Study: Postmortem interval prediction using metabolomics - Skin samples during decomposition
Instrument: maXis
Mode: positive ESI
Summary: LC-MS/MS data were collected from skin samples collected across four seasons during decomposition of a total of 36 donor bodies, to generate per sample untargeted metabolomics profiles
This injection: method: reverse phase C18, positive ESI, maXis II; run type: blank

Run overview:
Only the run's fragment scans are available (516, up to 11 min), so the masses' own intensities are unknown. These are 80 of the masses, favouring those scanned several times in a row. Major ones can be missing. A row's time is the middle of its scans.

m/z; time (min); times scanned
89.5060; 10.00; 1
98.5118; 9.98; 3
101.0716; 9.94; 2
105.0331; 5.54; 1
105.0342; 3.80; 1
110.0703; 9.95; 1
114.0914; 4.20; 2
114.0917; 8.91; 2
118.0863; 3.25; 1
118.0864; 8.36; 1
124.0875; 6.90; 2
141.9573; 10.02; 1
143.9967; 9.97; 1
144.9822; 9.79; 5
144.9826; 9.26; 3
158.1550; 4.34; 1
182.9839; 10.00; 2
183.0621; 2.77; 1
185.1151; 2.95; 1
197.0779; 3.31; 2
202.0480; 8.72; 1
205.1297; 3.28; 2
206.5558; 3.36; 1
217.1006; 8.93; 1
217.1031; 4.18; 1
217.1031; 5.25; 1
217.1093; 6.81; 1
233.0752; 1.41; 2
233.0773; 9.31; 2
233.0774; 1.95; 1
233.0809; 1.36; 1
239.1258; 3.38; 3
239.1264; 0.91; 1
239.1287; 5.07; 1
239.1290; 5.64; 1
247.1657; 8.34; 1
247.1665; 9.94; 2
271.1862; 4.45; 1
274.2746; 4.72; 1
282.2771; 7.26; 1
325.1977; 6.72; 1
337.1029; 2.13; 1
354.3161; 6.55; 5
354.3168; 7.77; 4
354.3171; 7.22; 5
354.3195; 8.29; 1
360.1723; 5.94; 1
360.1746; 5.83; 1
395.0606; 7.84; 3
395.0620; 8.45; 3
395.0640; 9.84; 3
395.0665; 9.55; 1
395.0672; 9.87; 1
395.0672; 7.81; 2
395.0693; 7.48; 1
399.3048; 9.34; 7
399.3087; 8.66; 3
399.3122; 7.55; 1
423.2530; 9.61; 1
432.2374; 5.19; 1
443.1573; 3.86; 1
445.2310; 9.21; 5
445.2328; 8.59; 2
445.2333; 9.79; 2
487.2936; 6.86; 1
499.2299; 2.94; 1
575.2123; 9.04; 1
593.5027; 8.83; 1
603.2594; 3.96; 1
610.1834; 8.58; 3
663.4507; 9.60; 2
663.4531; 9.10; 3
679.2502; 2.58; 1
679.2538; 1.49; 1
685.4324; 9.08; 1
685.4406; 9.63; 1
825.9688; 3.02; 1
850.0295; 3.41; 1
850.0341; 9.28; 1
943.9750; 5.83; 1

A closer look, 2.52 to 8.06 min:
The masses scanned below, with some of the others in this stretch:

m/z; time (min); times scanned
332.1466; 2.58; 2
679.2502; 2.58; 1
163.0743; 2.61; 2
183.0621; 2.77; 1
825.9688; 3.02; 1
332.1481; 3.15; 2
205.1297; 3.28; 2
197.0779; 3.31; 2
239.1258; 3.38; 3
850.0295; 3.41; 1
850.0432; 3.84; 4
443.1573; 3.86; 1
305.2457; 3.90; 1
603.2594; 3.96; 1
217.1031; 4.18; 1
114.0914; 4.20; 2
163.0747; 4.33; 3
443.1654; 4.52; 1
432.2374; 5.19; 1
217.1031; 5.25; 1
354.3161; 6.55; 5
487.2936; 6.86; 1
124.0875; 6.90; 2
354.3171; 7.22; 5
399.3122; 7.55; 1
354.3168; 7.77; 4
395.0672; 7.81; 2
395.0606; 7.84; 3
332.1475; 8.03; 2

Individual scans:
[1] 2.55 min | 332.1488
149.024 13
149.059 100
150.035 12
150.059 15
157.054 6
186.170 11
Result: Best structure, with high confidence: Diethylene glycol dibenzoate, O=C(OCCOCCOC(=O)c1ccccc1)c1ccccc1 (C18H18O5, [M+NH4]+).
Annotated peaks: m/z 149.024 C8H5O3+ | m/z 149.059 C9H9O2+ (piece *CCOC(=O)c1ccccc1)
Chance of each structure for C18H18O5 [M+NH4]+: Diethylene glycol dibenzoate, O=C(OCCOCCOC(=O)c1ccccc1)c1ccccc1: 0.94 | not listed: 0.06

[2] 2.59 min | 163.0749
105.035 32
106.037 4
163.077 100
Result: The ion is C10H11O2+.
Annotated peaks: m/z 105.035 C7H5O+ (loss of C3H6O) | m/z 163.077 C10H11O2+ (precursor)
Chance of each structure: Allyl benzoate, C=CCOC(=O)c1ccccc1 as [M+H]+: 0.38 | Benzoylacetone, CC(=O)CC(=O)c1ccccc1 as [M+H]+: 0.11 | 3-hydroxypropyl benzoate, O=C(OCCCO)c1ccccc1 as [M+H-H2O]+: 0.06 | not listed: 0.45

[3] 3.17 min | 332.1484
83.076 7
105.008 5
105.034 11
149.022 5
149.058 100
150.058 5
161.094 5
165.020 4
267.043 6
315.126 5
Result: Best structure, with high confidence: Diethylene glycol dibenzoate, O=C(OCCOCCOC(=O)c1ccccc1)c1ccccc1 (C18H18O5, [M+NH4]+).
Annotated peaks: m/z 105.034 C7H5O+ benzoyl | m/z 149.022 C8H5O3+ | m/z 149.058 C9H9O2+ (piece *CCOC(=O)c1ccccc1) | m/z 165.020 C8H5O4+ | m/z 315.126 C18H19O5+ (loss of NH3)
Chance of each structure for C18H18O5 [M+NH4]+: Diethylene glycol dibenzoate, O=C(OCCOCCOC(=O)c1ccccc1)c1ccccc1: 0.94 | not listed: 0.06

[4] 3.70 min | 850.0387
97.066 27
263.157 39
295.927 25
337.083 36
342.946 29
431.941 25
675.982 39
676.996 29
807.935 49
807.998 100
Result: Neutral losses: C3H6 to 807.998. Small ions: 97.066 C6H9O+. Formula: undetermined. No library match.

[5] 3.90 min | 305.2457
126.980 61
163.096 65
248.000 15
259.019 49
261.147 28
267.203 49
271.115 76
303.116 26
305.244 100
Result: The ion is C18H34NaO2+. This ion alone may not settle the call.

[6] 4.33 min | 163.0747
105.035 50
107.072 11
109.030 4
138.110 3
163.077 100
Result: The ion is C10H11O2+. Possibly formed in the source.
Annotated peaks: m/z 105.035 C7H5O+ (loss of C3H6O) | m/z 109.030 C6H5O2+ (loss of C4H6) | m/z 163.077 C10H11O2+ (precursor)

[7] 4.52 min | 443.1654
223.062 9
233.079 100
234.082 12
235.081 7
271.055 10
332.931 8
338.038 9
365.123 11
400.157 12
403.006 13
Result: The ion is C22H28NaO8+.
Annotated peaks: m/z 223.062 C11H11O5+ | m/z 271.055 C13H12NaO5+

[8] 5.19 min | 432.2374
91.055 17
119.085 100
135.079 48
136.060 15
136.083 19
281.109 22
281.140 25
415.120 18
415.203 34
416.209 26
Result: The ion is C24H34NO6+.
Annotated peaks: m/z 91.055 C7H7+ | m/z 119.085 C9H11+ | m/z 135.079 C9H11O+ | m/z 136.060 C4H10NO4+ | m/z 281.140 C15H21O5+ | m/z 416.209 C23H30NO6+ (loss of CH4)

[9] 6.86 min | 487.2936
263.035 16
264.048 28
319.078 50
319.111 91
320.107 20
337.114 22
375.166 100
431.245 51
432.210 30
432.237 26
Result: Best ion formula, uncertain: C29H44O4P+. A better scan would help confirm this. Much of the strong signal is not assigned to this ion.

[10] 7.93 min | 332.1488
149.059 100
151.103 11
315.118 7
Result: The ion is C18H22NO5+.
Annotated peaks: m/z 149.059 C9H9O2+

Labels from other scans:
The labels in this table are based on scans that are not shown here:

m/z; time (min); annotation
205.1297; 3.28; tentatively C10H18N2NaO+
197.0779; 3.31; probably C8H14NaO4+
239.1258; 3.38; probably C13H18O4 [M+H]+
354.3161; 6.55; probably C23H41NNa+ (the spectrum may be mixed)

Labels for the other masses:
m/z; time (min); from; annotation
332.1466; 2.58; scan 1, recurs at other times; Diethylene glycol dibenzoate, C18H18O5 [M+NH4]+, usually a lab contaminant (perhaps background, or a peak's tail)
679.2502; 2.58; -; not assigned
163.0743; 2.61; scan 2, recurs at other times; C10H11O2+ (perhaps background, or a peak's tail)
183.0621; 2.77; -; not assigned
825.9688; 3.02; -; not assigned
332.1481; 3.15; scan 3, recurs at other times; Diethylene glycol dibenzoate, C18H18O5 [M+NH4]+, usually a lab contaminant (perhaps background, or a peak's tail)
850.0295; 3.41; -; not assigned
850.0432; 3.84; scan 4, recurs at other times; not assigned (perhaps background, or a peak's tail)
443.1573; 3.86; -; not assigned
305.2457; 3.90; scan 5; probably C18H34NaO2+
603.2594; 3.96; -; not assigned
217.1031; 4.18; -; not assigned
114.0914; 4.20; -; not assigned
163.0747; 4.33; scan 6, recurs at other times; C10H11O2+ (perhaps background, or a peak's tail)
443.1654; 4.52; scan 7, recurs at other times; C22H28NaO8+ (perhaps background, or a peak's tail)
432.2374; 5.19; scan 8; C24H34NO6+
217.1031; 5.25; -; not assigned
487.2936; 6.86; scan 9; tentatively C29H44O4P+ (the spectrum may be mixed)
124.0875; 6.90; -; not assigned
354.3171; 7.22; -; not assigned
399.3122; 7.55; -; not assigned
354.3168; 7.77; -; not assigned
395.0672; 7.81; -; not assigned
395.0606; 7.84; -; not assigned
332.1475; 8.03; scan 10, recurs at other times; C18H22NO5+ (perhaps background, or a peak's tail)